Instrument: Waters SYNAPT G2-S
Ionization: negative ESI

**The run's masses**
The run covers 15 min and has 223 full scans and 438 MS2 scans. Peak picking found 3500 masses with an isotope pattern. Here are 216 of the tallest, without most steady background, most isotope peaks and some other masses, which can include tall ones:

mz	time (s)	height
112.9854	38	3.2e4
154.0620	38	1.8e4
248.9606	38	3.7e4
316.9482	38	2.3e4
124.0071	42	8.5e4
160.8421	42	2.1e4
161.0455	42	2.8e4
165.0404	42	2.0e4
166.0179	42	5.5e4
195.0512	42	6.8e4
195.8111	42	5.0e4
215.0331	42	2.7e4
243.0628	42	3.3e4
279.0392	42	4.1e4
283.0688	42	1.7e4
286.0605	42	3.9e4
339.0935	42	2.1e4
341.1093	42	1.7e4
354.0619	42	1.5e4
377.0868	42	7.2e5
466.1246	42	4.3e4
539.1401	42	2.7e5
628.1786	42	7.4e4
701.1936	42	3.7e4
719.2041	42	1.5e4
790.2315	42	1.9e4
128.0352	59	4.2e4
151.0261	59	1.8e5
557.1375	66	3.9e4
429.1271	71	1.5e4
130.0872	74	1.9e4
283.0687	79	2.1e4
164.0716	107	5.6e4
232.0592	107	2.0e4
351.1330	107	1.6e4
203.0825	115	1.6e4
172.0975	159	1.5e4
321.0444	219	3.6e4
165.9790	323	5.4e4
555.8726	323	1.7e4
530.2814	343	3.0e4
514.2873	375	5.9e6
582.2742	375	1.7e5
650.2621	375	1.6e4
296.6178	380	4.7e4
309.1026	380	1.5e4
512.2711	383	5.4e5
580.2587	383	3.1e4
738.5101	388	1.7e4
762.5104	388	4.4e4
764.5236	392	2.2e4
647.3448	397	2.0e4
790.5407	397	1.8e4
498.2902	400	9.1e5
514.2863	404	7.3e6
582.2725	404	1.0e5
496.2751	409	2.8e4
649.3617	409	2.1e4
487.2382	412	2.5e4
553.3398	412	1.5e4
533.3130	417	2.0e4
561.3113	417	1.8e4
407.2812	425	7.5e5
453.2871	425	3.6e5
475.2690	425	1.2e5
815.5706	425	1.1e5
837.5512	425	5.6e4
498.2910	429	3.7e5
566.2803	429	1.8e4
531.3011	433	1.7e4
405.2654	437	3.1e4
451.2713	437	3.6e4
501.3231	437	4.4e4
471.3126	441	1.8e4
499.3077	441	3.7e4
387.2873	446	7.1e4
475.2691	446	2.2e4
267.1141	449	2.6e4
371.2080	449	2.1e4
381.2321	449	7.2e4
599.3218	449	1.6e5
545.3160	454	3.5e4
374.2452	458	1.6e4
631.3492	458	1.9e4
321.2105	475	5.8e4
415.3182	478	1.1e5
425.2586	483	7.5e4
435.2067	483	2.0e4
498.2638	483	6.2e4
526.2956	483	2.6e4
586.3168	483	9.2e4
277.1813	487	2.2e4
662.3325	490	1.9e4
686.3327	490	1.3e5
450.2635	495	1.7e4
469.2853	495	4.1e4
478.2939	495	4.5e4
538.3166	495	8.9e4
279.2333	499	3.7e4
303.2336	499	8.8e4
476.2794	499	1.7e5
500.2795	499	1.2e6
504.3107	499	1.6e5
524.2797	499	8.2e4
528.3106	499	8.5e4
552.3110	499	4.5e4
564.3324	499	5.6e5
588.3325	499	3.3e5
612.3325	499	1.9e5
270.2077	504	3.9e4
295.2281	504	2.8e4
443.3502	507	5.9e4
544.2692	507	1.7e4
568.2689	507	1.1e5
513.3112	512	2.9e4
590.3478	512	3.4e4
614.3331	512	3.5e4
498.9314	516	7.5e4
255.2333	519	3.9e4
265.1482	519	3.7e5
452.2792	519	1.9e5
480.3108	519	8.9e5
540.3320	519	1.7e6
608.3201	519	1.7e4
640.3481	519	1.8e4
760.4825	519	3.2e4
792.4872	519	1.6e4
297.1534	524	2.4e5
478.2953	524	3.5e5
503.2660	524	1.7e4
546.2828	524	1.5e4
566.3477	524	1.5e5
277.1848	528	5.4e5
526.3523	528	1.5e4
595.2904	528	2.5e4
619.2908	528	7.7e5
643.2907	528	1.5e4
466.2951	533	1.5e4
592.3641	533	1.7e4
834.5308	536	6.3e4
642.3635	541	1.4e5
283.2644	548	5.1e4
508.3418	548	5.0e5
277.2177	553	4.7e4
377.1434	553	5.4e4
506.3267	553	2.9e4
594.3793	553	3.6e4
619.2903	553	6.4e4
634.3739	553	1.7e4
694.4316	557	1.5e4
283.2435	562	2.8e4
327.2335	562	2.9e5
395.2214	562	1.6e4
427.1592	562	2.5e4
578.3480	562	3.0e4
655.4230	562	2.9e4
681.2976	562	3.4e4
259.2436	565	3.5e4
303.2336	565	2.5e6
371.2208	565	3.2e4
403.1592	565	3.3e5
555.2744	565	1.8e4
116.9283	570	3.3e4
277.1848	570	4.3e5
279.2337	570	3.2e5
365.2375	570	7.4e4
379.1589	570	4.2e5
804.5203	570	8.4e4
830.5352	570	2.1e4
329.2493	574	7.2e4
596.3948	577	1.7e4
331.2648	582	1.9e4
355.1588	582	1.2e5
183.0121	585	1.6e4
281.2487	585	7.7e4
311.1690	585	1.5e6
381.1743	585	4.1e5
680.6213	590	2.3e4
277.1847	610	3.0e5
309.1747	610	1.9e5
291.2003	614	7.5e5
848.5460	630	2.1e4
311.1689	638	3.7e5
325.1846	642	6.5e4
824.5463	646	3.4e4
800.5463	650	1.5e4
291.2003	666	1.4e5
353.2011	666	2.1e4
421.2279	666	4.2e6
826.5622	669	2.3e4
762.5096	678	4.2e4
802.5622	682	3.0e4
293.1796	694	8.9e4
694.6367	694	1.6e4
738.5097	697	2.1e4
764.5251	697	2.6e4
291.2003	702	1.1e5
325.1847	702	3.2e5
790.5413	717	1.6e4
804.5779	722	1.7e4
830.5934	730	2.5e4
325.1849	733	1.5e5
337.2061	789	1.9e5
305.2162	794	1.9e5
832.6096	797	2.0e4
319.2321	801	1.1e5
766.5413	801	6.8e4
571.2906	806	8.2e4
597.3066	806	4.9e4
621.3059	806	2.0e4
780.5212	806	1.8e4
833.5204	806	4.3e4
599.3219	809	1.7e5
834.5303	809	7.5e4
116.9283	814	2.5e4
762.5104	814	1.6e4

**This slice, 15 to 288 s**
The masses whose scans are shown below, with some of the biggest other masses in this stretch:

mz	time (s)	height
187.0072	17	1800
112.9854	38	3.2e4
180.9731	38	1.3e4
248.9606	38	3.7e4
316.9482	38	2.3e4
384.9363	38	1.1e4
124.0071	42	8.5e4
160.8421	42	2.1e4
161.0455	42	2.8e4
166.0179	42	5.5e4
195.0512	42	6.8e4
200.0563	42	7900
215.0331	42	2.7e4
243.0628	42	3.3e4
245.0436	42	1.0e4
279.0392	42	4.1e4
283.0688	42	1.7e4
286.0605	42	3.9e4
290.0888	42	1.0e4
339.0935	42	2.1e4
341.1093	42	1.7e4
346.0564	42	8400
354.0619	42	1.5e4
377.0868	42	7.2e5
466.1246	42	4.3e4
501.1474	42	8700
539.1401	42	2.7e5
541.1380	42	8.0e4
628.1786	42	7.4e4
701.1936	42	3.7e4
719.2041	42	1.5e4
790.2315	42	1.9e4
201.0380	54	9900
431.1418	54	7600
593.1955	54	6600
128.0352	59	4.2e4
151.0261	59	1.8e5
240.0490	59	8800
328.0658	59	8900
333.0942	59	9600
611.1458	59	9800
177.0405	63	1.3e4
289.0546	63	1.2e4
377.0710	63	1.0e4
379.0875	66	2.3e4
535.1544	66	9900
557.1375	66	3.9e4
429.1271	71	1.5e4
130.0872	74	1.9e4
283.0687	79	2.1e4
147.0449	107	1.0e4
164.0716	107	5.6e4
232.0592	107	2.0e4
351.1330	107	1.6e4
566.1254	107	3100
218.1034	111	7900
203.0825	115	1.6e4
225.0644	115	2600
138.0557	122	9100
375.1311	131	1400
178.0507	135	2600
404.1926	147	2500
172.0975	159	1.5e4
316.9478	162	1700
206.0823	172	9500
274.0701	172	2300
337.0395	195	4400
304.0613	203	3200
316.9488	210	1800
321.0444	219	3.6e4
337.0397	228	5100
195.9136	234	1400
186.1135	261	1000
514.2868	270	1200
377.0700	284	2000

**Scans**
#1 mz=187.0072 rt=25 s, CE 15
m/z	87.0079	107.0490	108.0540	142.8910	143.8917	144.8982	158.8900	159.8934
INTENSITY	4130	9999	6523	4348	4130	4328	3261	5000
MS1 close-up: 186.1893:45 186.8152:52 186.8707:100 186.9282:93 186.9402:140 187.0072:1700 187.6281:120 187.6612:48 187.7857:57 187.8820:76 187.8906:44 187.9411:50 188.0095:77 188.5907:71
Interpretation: Tentative composition C7H7O4S-. A better scan would help confirm this. Some main peaks are unassigned, so the spectrum may be mixed.

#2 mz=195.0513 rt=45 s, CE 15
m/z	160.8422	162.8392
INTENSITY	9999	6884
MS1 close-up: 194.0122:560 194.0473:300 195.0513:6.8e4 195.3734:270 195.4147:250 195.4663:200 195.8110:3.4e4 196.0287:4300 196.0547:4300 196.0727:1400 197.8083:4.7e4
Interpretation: Tentative composition C6H11O7-. Some main peaks are unassigned, so the spectrum may be mixed.

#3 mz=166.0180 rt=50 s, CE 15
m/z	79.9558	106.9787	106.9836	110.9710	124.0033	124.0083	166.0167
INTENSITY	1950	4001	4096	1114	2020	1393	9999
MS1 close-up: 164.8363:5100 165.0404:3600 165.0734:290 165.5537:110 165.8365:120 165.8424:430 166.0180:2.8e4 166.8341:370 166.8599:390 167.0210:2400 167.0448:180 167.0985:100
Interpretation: The ion is C4H8NO4S-. A better scan would help confirm this. Some main peaks are unassigned, so the spectrum may be mixed.

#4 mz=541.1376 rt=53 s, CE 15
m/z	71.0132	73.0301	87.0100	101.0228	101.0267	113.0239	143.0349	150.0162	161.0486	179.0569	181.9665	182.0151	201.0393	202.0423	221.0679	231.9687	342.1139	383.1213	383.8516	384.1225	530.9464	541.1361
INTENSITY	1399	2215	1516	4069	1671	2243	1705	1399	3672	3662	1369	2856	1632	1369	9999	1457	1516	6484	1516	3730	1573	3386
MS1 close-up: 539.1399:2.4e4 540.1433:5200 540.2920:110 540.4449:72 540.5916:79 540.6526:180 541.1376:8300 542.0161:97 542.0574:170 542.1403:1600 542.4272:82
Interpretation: No confident match or formula.

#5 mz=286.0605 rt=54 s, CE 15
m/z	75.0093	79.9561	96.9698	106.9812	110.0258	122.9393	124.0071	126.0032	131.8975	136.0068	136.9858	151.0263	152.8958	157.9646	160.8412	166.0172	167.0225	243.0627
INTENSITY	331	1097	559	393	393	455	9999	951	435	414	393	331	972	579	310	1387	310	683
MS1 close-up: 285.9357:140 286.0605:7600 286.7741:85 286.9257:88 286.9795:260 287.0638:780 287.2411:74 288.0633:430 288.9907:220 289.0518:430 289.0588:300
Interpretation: Neutral losses: C6H10O5 to 124.0071. Ranked ion formulas (unconfirmed): C10H13N3O5P- 0.18; C8H16NO8S- 0.09.

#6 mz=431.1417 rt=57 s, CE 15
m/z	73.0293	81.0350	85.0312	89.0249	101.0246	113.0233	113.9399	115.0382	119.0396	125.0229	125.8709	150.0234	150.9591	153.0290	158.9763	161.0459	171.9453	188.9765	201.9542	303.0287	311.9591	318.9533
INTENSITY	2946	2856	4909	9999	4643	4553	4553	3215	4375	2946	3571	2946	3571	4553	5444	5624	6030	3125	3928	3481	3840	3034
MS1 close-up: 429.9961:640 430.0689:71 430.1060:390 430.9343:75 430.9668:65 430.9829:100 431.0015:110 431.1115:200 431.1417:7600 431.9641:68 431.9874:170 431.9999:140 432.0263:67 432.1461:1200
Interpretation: The ion is C15H27O14-. Some main peaks are unassigned, so the spectrum may be mixed.

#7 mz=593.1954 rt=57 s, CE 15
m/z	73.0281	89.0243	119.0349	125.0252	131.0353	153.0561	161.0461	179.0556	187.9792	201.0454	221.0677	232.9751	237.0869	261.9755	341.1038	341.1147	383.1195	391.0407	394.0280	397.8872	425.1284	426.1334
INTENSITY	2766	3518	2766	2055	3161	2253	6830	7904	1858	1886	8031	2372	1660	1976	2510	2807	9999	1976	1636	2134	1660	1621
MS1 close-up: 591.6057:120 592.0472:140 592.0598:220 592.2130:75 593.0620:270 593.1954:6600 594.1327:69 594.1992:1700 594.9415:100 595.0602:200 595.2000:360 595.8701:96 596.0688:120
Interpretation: Tentative composition C21H37O19-.

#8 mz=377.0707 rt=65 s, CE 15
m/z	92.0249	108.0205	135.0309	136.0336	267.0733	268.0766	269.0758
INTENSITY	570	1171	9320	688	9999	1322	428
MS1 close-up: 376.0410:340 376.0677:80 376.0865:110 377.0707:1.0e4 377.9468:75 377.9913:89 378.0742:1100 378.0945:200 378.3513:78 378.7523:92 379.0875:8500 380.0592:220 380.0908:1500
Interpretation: Unassigned.

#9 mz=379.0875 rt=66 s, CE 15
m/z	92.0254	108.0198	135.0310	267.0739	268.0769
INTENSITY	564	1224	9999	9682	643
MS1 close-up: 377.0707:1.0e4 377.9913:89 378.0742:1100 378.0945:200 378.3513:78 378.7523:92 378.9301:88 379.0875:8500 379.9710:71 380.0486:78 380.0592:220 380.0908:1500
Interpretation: No annotation.

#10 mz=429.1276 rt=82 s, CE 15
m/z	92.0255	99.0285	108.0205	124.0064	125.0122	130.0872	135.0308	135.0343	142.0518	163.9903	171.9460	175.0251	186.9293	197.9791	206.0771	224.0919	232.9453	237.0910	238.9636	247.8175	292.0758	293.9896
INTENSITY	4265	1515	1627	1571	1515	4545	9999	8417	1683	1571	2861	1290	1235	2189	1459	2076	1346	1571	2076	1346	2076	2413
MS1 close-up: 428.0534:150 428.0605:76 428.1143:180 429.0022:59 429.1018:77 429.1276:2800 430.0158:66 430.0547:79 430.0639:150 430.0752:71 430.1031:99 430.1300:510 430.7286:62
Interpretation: Ion C16H21N4O10-, likely [M-H]- of C16H22N4O10; structure open. Likely class: Purine nucleosides. A better scan would help confirm this.
Fragment ions: 92.0255: C4H2N3-; 108.0205: C4H2N3O-; 125.0122: C5H3NO3-•; 130.0872: C6H12NO2-; 142.0518: C6H8NO3-; 175.0251: C6H7O6-; 224.0919: C9H12N4O3-•; 237.0910: C14H11N3O-•

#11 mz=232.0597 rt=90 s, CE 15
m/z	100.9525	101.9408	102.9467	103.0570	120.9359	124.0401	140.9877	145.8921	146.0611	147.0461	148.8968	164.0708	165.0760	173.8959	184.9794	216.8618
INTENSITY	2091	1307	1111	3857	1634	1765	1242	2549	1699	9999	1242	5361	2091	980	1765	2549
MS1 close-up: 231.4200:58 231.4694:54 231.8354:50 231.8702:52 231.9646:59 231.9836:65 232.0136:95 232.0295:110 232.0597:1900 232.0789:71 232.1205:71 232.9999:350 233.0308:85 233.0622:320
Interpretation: Tentative composition C10H11NNaO4-. Another ion of the same compound would help confirm this. Some main peaks are unassigned, so the spectrum may be mixed.

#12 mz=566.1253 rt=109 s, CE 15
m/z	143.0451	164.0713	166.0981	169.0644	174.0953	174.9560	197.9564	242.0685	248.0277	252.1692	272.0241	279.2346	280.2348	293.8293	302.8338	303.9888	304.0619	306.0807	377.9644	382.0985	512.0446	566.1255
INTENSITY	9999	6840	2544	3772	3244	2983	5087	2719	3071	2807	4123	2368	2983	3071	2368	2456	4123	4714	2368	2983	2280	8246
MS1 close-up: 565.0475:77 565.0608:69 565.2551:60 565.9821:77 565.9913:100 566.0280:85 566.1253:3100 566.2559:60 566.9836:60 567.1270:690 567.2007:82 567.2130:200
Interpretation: No confident match or formula.

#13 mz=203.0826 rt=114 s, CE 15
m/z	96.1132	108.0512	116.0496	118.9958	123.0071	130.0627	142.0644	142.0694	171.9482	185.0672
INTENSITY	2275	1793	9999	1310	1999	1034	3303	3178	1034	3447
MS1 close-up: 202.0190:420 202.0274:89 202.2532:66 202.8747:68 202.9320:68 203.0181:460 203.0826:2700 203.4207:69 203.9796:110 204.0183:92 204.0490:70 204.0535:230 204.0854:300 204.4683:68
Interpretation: Ion C11H11N2O2-, likely [M-H]- of C11H12N2O2; structure open. Some main peaks are unassigned, so the spectrum may be mixed.

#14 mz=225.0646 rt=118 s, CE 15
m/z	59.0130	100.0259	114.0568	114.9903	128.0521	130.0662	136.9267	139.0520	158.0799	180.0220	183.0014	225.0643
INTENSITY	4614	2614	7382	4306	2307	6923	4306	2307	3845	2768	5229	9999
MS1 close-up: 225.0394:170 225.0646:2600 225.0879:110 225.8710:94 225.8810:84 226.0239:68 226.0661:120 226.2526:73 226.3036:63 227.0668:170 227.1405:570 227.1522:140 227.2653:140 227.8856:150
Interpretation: Comes out with scan 13, and together they fit one molecule, C11H12N2O2, as [M-H]- there and [M+Na-2H]- here. That would make the ion C11H10N2NaO2-.
Fragment ions: 59.0130: C2H3O2-; 114.0568: C5H8NO2-; 130.0662: C9H8N- loss of C2H2NNaO2; 139.0520: C6H7N2O2- loss of C5H3Na; 225.0643: C11H10N2NaO2- precursor

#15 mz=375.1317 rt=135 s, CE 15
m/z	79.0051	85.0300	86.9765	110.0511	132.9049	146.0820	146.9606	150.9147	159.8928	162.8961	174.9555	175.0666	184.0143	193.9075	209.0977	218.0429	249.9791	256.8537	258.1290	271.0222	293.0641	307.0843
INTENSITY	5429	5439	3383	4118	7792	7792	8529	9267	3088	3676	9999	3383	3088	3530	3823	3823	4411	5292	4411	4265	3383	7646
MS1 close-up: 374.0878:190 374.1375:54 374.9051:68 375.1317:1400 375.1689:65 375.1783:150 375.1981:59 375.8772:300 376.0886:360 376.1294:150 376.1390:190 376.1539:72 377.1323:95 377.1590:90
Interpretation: Not annotated.

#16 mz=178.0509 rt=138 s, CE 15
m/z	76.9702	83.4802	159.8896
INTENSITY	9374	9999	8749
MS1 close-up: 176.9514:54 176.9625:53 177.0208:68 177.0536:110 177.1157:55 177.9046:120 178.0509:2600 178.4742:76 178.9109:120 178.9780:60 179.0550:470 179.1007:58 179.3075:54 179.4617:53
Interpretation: The ion is C9H8NO3-. A better scan would help confirm this. Some main peaks are unassigned, so the spectrum may be mixed.

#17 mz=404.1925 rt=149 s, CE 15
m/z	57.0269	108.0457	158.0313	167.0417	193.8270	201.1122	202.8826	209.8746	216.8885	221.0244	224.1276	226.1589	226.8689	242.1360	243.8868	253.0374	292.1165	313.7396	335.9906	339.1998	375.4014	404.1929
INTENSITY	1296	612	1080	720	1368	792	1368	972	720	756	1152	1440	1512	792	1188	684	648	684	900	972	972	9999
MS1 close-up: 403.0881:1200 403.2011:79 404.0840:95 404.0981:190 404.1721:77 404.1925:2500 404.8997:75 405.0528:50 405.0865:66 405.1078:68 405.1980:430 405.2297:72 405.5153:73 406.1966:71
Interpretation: The ion is C18H30NO9-. A better scan would help confirm this.

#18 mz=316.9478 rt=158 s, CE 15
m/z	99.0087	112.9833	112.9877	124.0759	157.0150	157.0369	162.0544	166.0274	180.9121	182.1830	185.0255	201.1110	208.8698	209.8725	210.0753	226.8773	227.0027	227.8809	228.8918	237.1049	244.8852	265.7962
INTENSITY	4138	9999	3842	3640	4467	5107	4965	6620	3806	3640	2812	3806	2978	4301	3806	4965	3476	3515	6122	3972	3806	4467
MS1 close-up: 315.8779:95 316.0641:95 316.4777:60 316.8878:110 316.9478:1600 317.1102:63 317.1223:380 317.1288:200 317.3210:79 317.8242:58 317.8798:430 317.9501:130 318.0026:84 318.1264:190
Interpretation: Unknown.

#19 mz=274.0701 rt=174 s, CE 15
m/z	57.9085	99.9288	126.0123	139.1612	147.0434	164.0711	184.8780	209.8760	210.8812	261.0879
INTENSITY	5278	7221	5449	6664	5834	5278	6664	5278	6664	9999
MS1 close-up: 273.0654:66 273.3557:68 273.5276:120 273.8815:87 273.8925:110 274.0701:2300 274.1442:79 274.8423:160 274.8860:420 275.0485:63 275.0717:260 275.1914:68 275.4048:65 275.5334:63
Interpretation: The ion is C12H13NNaO5-. Another ion of the same compound would help confirm this. Some main peaks are unassigned, so the spectrum may be mixed.

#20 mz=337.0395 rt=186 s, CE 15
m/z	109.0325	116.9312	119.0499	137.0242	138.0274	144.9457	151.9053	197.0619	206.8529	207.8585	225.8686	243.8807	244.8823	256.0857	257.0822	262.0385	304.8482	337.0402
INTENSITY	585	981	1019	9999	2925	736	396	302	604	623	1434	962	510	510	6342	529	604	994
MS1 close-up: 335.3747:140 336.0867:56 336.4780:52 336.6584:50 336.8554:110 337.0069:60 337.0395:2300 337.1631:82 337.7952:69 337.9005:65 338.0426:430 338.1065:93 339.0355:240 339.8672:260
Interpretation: Neutral losses: SO3 to 257.0822. Ranked ion formulas (unconfirmed): C15H13O7S- 0.39.

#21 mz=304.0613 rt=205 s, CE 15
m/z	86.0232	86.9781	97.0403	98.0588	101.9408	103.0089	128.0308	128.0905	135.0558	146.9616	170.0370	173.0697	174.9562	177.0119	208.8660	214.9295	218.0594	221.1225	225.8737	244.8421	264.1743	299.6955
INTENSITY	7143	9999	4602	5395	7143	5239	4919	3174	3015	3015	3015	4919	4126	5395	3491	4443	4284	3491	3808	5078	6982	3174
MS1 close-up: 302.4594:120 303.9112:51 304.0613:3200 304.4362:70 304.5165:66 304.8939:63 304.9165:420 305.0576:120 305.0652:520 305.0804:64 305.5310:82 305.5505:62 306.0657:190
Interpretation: Neutral losses: C3H2O3 to 218.0594.

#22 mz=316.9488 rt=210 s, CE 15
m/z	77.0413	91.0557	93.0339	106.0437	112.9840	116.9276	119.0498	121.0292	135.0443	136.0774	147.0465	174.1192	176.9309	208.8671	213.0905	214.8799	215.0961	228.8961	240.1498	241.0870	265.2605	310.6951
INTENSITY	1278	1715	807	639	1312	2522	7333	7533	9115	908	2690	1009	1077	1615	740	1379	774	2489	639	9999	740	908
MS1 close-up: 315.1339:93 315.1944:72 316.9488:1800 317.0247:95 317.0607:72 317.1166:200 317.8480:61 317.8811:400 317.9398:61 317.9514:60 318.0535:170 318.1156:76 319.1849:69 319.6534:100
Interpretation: Not annotated.

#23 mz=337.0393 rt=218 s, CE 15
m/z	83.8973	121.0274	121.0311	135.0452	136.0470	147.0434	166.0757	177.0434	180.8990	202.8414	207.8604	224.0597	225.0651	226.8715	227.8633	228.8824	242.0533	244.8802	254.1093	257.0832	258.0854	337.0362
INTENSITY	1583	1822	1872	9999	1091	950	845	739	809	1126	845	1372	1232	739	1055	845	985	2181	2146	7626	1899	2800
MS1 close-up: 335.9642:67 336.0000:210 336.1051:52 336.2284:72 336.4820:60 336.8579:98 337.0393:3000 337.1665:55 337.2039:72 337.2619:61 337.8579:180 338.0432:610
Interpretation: Ion C15H13O7S-, likely [M-H]- of C15H14O7S; structure open. A better scan would help confirm this.
Fragment ions: 135.0452: C8H7O2-; 257.0832: C15H13O4- loss of SO3; 337.0362: C15H13O7S- precursor

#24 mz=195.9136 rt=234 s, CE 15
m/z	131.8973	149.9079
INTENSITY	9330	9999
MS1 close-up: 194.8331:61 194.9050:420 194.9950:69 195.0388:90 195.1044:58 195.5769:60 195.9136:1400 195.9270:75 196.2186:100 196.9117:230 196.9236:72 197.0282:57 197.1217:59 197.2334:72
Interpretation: Probably not a sample metabolite as such: iron adduct ion, FeC2H4O5S-.

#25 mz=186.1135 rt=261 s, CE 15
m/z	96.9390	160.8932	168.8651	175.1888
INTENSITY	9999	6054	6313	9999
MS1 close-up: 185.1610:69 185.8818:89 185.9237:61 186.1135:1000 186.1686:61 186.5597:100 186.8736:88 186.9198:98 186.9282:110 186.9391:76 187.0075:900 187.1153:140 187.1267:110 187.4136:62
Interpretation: The ion is C9H16NO3-. A better scan would help confirm this. Some main peaks are unassigned, so the spectrum may be mixed.

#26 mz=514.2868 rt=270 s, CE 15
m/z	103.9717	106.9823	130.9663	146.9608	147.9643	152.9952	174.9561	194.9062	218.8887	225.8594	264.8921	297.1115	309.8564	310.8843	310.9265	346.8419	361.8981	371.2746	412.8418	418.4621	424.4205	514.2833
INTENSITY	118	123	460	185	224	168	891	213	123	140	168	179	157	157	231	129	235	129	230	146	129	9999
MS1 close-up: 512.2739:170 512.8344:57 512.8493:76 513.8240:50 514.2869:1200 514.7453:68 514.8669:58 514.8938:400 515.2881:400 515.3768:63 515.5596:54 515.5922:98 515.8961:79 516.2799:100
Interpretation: Tentative composition C26H44NO7S-. A better scan would help confirm this.

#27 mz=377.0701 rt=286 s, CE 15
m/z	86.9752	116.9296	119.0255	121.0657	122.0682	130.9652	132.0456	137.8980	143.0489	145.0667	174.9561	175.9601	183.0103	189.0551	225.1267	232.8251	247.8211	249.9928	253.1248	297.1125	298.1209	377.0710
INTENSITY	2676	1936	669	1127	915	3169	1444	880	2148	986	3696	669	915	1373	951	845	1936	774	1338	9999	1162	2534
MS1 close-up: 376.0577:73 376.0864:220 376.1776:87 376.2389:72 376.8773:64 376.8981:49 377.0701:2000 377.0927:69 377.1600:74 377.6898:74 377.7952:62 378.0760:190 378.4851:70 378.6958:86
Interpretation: Neutral losses: SO3 to 297.1125.

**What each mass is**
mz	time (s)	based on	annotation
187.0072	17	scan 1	tentatively C7H7O4S- (the spectrum may be mixed)
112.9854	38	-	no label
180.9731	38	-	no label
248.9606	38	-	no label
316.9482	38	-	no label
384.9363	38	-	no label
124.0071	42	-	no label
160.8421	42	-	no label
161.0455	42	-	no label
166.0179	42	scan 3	probably C4H8NO4S- (the spectrum may be mixed)
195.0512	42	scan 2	tentatively C6H11O7- (the spectrum may be mixed)
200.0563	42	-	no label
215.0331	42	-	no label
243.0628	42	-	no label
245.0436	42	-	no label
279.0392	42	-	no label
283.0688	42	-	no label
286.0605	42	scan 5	no label
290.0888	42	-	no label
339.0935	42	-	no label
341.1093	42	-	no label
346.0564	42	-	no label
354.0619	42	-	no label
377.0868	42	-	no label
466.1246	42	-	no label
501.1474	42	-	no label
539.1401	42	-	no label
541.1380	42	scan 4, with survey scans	probably an isotope peak of 539.1401
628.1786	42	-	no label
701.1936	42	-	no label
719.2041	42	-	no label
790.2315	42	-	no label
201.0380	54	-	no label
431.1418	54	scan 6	probably C15H27O14- (the spectrum may be mixed)
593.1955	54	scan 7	tentatively C21H37O19-
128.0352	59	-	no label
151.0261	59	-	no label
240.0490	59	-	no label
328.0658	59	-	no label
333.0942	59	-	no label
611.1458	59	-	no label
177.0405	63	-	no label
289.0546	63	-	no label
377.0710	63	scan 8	no label
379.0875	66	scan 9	no label
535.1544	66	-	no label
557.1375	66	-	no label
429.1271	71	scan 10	probably C16H22N4O10 [M-H]-
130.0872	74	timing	probably an in-source fragment of the molecule that gives 429.1271 (C16H22N4O10)
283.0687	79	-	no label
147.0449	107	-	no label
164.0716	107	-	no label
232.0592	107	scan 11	tentatively C10H11NNaO4- (the spectrum may be mixed)
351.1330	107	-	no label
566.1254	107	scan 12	no label
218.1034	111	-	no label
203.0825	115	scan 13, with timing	probably [M-H]- of the molecule that gives 225.0644 (C11H12N2O2)
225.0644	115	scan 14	probably C11H12N2O2 [M+Na-2H]-
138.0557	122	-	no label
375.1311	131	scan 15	no label
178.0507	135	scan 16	probably C9H8NO3- (the spectrum may be mixed)
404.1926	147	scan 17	probably C18H30NO9-
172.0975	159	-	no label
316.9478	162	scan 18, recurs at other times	no label (perhaps background, or a peak's tail)
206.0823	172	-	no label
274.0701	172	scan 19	probably C12H13NNaO5- (the spectrum may be mixed)
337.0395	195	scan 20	no label
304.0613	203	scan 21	no label
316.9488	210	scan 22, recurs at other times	no label (perhaps background, or a peak's tail)
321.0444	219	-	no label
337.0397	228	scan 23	probably C15H14O7S [M-H]-
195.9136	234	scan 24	probably an iron adduct ion
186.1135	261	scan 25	probably C9H16NO3- (the spectrum may be mixed)
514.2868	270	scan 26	tentatively C26H44NO7S-
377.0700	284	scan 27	no label

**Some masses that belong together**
- At 71 s, 2 masses probably come from one molecule, C16H22N4O10: 429.1271 [M-H]- and 130.0872 fragment.
- At 115 s, 2 masses probably come from one molecule, C11H12N2O2: 225.0644 [M+Na-2H]- and 203.0825 [M-H]-.